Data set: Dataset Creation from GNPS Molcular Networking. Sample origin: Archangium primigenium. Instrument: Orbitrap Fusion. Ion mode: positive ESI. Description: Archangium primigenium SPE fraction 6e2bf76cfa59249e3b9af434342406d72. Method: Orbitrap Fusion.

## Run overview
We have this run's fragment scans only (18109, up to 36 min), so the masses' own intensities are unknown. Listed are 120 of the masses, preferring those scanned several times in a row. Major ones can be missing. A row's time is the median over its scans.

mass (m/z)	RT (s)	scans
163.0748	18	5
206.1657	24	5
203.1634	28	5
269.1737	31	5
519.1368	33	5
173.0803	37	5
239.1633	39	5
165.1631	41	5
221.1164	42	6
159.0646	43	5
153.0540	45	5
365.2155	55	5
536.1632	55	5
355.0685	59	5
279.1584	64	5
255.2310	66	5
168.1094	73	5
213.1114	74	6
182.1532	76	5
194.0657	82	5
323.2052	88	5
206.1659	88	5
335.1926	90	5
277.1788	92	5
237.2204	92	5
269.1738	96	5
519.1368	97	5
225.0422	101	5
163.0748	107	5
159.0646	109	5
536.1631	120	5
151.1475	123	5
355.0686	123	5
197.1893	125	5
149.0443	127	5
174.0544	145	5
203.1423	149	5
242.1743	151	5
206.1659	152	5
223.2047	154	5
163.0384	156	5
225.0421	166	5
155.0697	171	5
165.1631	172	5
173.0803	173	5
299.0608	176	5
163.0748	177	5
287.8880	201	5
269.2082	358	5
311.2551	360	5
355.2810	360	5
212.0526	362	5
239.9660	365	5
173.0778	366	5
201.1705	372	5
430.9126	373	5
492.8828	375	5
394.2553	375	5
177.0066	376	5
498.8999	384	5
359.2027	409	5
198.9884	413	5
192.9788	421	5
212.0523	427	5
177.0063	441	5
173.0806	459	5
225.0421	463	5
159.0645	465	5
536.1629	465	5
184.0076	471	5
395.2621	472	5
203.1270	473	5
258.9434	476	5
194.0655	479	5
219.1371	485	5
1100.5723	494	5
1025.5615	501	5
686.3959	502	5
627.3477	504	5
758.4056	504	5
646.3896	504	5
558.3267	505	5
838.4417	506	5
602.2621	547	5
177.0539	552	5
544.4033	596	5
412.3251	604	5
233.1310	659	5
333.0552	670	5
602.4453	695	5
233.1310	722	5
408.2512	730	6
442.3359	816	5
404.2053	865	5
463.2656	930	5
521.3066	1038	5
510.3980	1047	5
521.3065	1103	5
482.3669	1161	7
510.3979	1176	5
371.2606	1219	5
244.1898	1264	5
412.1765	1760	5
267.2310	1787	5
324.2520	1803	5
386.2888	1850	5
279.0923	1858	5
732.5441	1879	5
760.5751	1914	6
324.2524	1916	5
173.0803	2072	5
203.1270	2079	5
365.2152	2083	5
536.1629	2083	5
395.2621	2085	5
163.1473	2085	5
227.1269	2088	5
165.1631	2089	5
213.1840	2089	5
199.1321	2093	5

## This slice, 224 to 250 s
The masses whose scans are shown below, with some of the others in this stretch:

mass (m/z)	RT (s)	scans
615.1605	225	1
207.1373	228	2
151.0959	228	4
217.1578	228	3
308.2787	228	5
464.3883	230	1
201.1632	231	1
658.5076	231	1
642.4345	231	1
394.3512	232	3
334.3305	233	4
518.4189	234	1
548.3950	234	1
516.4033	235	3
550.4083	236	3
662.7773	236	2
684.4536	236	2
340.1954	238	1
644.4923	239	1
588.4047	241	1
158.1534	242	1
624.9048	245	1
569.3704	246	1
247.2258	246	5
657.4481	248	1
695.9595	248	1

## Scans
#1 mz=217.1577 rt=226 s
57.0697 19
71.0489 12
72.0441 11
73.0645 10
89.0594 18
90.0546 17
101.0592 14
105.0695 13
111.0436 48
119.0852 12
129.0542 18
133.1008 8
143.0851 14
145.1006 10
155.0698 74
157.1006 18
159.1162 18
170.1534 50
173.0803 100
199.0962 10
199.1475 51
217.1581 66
Best ion formula, uncertain: C15H21O+. Some main peaks are unassigned, so the spectrum may be mixed.

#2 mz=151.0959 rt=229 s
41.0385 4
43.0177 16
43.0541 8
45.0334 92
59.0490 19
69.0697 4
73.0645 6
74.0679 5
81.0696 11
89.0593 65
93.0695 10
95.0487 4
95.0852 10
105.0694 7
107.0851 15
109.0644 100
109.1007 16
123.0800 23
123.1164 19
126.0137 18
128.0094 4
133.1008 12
Composition C6H15O4+; not identified further. May be an in-source fragment.

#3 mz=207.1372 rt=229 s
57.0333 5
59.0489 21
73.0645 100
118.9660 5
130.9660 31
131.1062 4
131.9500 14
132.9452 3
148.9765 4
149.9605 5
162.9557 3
Best ion formula, uncertain: C13H19O2+. Estimated probability 0.84.
Peaks: m/z 131.1062 C7H15O2+ (loss of C6H4); m/z 73.0645 C4H9O+; m/z 59.0489 C3H7O+; m/z 57.0333 C3H5O+

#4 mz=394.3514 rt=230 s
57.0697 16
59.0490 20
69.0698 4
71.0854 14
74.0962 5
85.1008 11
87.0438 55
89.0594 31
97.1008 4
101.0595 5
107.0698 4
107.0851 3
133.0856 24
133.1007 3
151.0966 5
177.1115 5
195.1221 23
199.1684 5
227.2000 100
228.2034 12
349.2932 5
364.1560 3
Best ion formula, uncertain: C21H48NO5+. Estimated probability 0.84.
Peaks: m/z 349.2932 C19H41O5+ (loss of C2H7N); m/z 199.1684 C12H23O2+; m/z 195.1221 C8H19O5+; m/z 151.0966 C6H15O4+; m/z 101.0595 C5H9O2+; m/z 87.0438 C4H7O2+; m/z 85.1008 C6H13+; m/z 71.0854 C5H11+; m/z 59.0490 C3H7O+; m/z 57.0697 C4H9+

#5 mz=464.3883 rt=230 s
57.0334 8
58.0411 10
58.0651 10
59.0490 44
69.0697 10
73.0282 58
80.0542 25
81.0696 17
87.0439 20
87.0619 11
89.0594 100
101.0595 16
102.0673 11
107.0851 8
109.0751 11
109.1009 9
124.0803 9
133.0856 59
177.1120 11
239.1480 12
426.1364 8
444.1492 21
Small ions: 109.1009 C8H13+, 107.0851 C8H11+, 101.0595 C5H9O2+, 89.0594 C4H9O2+, 87.0439 C4H7O2+, 81.0696 C6H9+, 73.0282 C3H5O2+, 69.0697 C5H9+, 59.0490 C3H7O+, 58.0651 C3H8N+, 57.0334 C3H5O+. Commonly read as 89.0594 (polyethylene glycol unit), though other structures fit.

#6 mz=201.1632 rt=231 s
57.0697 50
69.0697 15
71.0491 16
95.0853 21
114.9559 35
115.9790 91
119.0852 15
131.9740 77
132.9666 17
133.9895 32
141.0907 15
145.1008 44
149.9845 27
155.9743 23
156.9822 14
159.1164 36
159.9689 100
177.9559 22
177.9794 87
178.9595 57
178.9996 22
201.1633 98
Best ion formula, uncertain: C15H21+. Some main peaks are unassigned, so the spectrum may be mixed.

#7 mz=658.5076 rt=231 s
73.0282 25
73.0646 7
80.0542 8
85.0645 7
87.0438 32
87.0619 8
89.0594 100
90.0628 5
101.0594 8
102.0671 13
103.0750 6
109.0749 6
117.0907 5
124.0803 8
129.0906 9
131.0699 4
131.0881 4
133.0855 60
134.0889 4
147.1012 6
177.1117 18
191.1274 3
C33H72NO11+; most likely C33H68O11 as [M+NH4]+. No structure assigned. Estimated probability 0.74.
Peaks: m/z 177.1117 C8H17O4+; m/z 147.1012 C7H15O3+; m/z 129.0906 C7H13O2+; m/z 117.0907 C6H13O2+; m/z 103.0750 C5H11O2+; m/z 101.0594 C5H9O2+; m/z 89.0594 C4H9O2+; m/z 87.0438 C4H7O2+; m/z 85.0645 C5H9O+; m/z 73.0646 C4H9O+; m/z 73.0282 C3H5O2+
Ranked candidates for C33H68O11 [M+NH4]+: C13-Alcohol-10-ethoxylate, CCCCCCCCCCCCCOCCOCCOCCOCCOCCOCCOCCOCCOCCOCCO: 0.25; other: 0.75

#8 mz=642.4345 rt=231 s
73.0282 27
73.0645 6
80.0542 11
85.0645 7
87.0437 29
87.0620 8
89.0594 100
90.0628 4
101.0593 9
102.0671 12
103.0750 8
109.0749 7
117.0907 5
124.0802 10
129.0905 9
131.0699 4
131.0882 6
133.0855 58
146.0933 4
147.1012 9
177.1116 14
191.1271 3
Small ions: 147.1012 C7H15O3+, 129.0905 C7H13O2+, 117.0907 C6H13O2+, 103.0750 C5H11O2+, 101.0593 C5H9O2+, 89.0594 C4H9O2+, 87.0437 C4H7O2+, 85.0645 C5H9O+, 73.0645 C4H9O+, 73.0282 C3H5O2+. Commonly read as 89.0594 (polyethylene glycol unit), though other structures fit.

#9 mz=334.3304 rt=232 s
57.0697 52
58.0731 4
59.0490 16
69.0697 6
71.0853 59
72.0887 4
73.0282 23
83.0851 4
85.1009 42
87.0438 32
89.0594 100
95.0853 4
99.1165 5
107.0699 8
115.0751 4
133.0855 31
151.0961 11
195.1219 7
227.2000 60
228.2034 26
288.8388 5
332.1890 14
C19H44NO3+; most likely C19H40O3 as [M+NH4]+. No structure assigned. Estimated probability 0.79.
Peaks: m/z 107.0699 C4H11O3+; m/z 99.1165 C7H15+; m/z 87.0438 C4H7O2+; m/z 85.1009 C6H13+; m/z 83.0851 C6H11+; m/z 73.0282 C3H5O2+; m/z 71.0853 C5H11+; m/z 69.0697 C5H9+; m/z 59.0490 C3H7O+; m/z 57.0697 C4H9+
Ranked candidates for C19H40O3 [M+NH4]+: 2-(2-pentadecoxyethoxy)ethanol, CCCCCCCCCCCCCCCOCCOCCO: 0.46; other: 0.54

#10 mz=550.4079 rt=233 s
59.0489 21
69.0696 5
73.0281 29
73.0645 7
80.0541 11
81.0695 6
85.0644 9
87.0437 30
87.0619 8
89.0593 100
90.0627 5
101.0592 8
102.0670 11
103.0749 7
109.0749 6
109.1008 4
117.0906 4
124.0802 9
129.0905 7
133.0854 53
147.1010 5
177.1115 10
Small ions: 147.1010 C7H15O3+, 129.0905 C7H13O2+, 103.0749 C5H11O2+, 101.0592 C5H9O2+, 89.0593 C4H9O2+, 87.0437 C4H7O2+, 85.0644 C5H9O+, 81.0695 C6H9+, 73.0645 C4H9O+, 73.0281 C3H5O2+, 69.0696 C5H9+, 59.0489 C3H7O+. Commonly read as 89.0593 (polyethylene glycol unit), though other structures fit.

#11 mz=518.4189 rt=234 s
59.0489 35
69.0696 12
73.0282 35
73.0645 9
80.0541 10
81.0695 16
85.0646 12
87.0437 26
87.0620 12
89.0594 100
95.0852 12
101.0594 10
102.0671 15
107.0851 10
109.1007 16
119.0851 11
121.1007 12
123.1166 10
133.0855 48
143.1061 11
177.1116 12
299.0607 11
C32H56NO4+; most likely C32H52O4 as [M+NH4]+. No structure assigned. Estimated probability 0.90.
Peaks: m/z 143.1061 C8H15O2+; m/z 123.1166 C9H15+; m/z 121.1007 C9H13+; m/z 119.0851 C9H11+; m/z 109.1007 C8H13+; m/z 107.0851 C8H11+; m/z 101.0594 C5H9O2+; m/z 95.0852 C7H11+; m/z 87.0437 C4H7O2+; m/z 85.0646 C5H9O+; m/z 81.0695 C6H9+; m/z 73.0645 C4H9O+; m/z 73.0282 C3H5O2+; m/z 69.0696 C5H9+; m/z 59.0489 C3H7O+

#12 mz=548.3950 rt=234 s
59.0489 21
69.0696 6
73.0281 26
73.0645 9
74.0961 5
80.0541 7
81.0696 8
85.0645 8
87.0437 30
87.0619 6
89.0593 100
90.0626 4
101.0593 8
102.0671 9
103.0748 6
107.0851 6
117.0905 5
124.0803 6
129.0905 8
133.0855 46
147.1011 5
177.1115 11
Small ions: 129.0905 C7H13O2+, 107.0851 C8H11+, 103.0748 C5H11O2+, 101.0593 C5H9O2+, 89.0593 C4H9O2+, 87.0437 C4H7O2+, 85.0645 C5H9O+, 81.0696 C6H9+, 74.0961 C4H12N+, 73.0645 C4H9O+, 73.0281 C3H5O2+, 69.0696 C5H9+, 59.0489 C3H7O+. Commonly read as 89.0593 (polyethylene glycol unit), though other structures fit. Ranked ion formulas (unconfirmed): C29H58NO6S+ 0.19.

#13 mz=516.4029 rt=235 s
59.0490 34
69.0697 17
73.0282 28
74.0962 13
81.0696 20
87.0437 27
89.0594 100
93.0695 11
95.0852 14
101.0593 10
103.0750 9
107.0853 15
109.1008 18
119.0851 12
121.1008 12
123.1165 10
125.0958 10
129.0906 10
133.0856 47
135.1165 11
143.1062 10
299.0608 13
Best ion formula, uncertain: C32H54NO4+. Estimated probability 0.68.
Peaks: m/z 143.1062 C8H15O2+; m/z 135.1165 C10H15+; m/z 129.0906 C7H13O2+; m/z 125.0958 C8H13O+; m/z 123.1165 C9H15+; m/z 121.1008 C9H13+; m/z 119.0851 C9H11+; m/z 109.1008 C8H13+; m/z 107.0853 C8H11+; m/z 103.0750 C5H11O2+; m/z 101.0593 C5H9O2+; m/z 95.0852 C7H11+; m/z 93.0695 C7H9+; m/z 87.0437 C4H7O2+; m/z 81.0696 C6H9+; m/z 73.0282 C3H5O2+; m/z 69.0697 C5H9+; m/z 59.0490 C3H7O+

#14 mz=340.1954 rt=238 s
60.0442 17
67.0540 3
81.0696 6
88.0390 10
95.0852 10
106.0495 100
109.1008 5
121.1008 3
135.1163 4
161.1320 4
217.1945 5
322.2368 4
Ranked ion formulas (unconfirmed): C14H30NO8+ 0.74. If C14H30NO8+: assigned product ions: 135.1163 C10H15+, 109.1008 C8H13+, 95.0852 C7H11+, 81.0696 C6H9+.

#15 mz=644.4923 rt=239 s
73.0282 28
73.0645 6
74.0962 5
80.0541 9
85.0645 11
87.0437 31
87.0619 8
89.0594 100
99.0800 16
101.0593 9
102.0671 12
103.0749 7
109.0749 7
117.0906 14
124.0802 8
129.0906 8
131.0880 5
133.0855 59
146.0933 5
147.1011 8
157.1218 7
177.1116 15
Best ion formula, uncertain: C32H70NO11+. Estimated probability 0.71.
Peaks: m/z 177.1116 C8H17O4+; m/z 157.1218 C9H17O2+; m/z 147.1011 C7H15O3+; m/z 129.0906 C7H13O2+; m/z 117.0906 C6H13O2+; m/z 103.0749 C5H11O2+; m/z 101.0593 C5H9O2+; m/z 99.0800 C6H11O+; m/z 89.0594 C4H9O2+; m/z 87.0437 C4H7O2+; m/z 85.0645 C5H9O+; m/z 73.0645 C4H9O+; m/z 73.0282 C3H5O2+

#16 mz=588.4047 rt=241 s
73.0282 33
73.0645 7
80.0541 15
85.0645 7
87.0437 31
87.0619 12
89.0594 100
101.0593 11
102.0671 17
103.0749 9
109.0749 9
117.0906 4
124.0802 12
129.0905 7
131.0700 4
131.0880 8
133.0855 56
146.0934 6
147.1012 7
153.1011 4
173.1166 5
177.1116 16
Small ions: 147.1012 C7H15O3+, 129.0905 C7H13O2+, 103.0749 C5H11O2+, 101.0593 C5H9O2+, 89.0594 C4H9O2+, 87.0437 C4H7O2+, 85.0645 C5H9O+, 73.0645 C4H9O+, 73.0282 C3H5O2+. Commonly read as 89.0594 (polyethylene glycol unit), though other structures fit.

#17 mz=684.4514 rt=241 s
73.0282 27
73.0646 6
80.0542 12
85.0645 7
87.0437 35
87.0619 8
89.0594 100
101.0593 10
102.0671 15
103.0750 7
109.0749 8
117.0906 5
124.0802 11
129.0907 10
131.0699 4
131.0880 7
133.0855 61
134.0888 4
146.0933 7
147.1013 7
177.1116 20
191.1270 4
Small ions: 147.1013 C7H15O3+, 129.0907 C7H13O2+, 103.0750 C5H11O2+, 101.0593 C5H9O2+, 89.0594 C4H9O2+, 87.0437 C4H7O2+, 85.0645 C5H9O+, 73.0646 C4H9O+, 73.0282 C3H5O2+. Commonly read as 89.0594 (polyethylene glycol unit), though other structures fit. Ranked ion formulas (unconfirmed): C33H66NO13+ 0.09.

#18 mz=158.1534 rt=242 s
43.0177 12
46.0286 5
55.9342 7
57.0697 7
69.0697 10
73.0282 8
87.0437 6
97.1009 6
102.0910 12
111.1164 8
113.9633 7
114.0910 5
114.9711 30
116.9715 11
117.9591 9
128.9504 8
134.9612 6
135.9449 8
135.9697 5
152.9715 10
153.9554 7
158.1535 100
Best ion formula, uncertain: C9H20NO+.

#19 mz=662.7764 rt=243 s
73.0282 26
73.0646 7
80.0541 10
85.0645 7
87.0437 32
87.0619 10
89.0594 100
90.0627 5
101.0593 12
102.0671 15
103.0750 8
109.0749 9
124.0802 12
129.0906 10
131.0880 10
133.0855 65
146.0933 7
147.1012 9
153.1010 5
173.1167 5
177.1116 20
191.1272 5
Small ions: 147.1012 C7H15O3+, 129.0906 C7H13O2+, 103.0750 C5H11O2+, 101.0593 C5H9O2+, 89.0594 C4H9O2+, 87.0437 C4H7O2+, 85.0645 C5H9O+, 73.0646 C4H9O+, 73.0282 C3H5O2+. Commonly read as 89.0594 (polyethylene glycol unit), though other structures fit.

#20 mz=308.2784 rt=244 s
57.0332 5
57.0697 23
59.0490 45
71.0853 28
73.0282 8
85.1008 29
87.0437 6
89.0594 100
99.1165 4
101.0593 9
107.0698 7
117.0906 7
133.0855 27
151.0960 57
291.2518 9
[M+NH4]+ of C16H34O4; a weak lead is 2-[2-(2-decoxyethoxy)ethoxy]ethanol, CCCCCCCCCCOCCOCCOCCO or something close to it. Estimated probability 0.51.
Peaks: m/z 291.2518 C16H35O4+ (loss of NH3); m/z 151.0960 C6H15O4+; m/z 117.0906 C6H13O2+; m/z 107.0698 C4H11O3+; m/z 101.0593 C5H9O2+; m/z 87.0437 C4H7O2+; m/z 85.1008 C6H13+; m/z 73.0282 C3H5O2+; m/z 71.0853 C5H11+; m/z 59.0490 C3H7O+; m/z 57.0697 C4H9+; m/z 57.0332 C3H5O+
Ranked candidates for C16H34O4 [M+NH4]+: 2-[2-(2-decoxyethoxy)ethoxy]ethanol, CCCCCCCCCCOCCOCCOCCO: 0.14; other: 0.86

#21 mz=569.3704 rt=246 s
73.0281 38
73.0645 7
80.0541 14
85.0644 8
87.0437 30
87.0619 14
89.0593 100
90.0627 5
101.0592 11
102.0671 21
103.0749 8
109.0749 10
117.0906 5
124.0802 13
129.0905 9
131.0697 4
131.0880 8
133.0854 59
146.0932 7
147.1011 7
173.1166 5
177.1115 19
Small ions: 147.1011 C7H15O3+, 129.0905 C7H13O2+, 103.0749 C5H11O2+, 101.0592 C5H9O2+, 89.0593 C4H9O2+, 87.0437 C4H7O2+, 85.0644 C5H9O+, 73.0645 C4H9O+, 73.0281 C3H5O2+. Commonly read as 89.0593 (polyethylene glycol unit), though other structures fit.

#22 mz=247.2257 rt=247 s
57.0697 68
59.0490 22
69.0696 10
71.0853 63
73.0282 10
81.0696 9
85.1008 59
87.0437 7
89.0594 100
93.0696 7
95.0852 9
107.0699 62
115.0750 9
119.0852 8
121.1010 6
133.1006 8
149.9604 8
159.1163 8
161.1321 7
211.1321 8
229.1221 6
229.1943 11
[M+H]+ of C14H30O3; a weak lead is 2-(2-decoxyethoxy)ethanol, CCCCCCCCCCOCCOCCO or something close to it. Estimated probability 0.51. Likely class: Organooxygen compounds.
Peaks: m/z 121.1010 C9H13+; m/z 115.0750 C6H11O2+; m/z 107.0699 C4H11O3+; m/z 95.0852 C7H11+; m/z 93.0696 C7H9+; m/z 87.0437 C4H7O2+; m/z 85.1008 C6H13+; m/z 81.0696 C6H9+; m/z 73.0282 C3H5O2+; m/z 71.0853 C5H11+; m/z 69.0696 C5H9+; m/z 59.0490 C3H7O+; m/z 57.0697 C4H9+
Ranked candidates for C14H30O3 [M+H]+: 2-(2-decoxyethoxy)ethanol, CCCCCCCCCCOCCOCCO: 0.38; other: 0.62

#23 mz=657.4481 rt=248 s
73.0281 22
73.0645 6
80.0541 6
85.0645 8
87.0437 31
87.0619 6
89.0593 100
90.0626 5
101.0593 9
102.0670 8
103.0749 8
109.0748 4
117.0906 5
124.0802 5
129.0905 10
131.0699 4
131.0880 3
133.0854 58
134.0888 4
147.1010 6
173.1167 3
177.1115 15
Small ions: 147.1010 C7H15O3+, 129.0905 C7H13O2+, 103.0749 C5H11O2+, 101.0593 C5H9O2+, 89.0593 C4H9O2+, 87.0437 C4H7O2+, 85.0645 C5H9O+, 73.0645 C4H9O+, 73.0281 C3H5O2+. Commonly read as 89.0593 (polyethylene glycol unit), though other structures fit.

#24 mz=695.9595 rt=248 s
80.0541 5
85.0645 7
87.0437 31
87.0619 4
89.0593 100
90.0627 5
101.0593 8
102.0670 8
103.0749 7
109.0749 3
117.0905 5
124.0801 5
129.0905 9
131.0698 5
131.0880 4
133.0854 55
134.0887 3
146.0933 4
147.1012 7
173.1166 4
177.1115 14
Small ions: 147.1012 C7H15O3+, 129.0905 C7H13O2+, 117.0905 C6H13O2+, 103.0749 C5H11O2+, 101.0593 C5H9O2+, 89.0593 C4H9O2+, 87.0437 C4H7O2+, 85.0645 C5H9O+. Commonly read as 89.0593 (polyethylene glycol unit), though other structures fit.

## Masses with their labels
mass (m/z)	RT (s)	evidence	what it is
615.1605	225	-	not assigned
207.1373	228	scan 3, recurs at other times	tentatively C13H19O2+ (perhaps background, or a peak's tail)
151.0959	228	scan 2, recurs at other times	probably C6H15O4+ (perhaps background, or a peak's tail)
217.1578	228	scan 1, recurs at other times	tentatively C15H21O+ (the spectrum may be mixed) (perhaps background, or a peak's tail)
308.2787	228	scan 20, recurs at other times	tentatively 2-[2-(2-decoxyethoxy)ethoxy]ethanol or an isomer, C16H34O4 [M+NH4]+, usually a lab contaminant (perhaps background, or a peak's tail)
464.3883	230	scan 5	not assigned
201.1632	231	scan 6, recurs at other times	tentatively C15H21+ (the spectrum may be mixed) (perhaps background, or a peak's tail)
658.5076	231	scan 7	probably C33H68O11 [M+NH4]+
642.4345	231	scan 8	not assigned
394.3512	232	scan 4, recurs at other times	tentatively C21H48NO5+ (perhaps background, or a peak's tail)
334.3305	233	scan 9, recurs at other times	probably C19H40O3 [M+NH4]+ (perhaps background, or a peak's tail)
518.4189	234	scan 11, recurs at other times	probably C32H52O4 [M+NH4]+ (perhaps background, or a peak's tail)
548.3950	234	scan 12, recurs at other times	not assigned (perhaps background, or a peak's tail)
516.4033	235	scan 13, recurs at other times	tentatively C32H54NO4+ (perhaps background, or a peak's tail)
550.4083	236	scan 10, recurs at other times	not assigned (perhaps background, or a peak's tail)
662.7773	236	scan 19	not assigned
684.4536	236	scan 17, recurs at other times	not assigned (perhaps background, or a peak's tail)
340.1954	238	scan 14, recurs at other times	not assigned (perhaps background, or a peak's tail)
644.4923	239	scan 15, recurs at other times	tentatively C32H70NO11+ (perhaps background, or a peak's tail)
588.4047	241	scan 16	not assigned
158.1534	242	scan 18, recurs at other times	tentatively C9H20NO+ (perhaps background, or a peak's tail)
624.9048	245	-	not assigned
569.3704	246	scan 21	not assigned
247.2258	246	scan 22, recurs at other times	tentatively 2-(2-decoxyethoxy)ethanol or an isomer, C14H30O3 [M+H]+, usually a lab contaminant (perhaps background, or a peak's tail)
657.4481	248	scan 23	not assigned
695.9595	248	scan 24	not assigned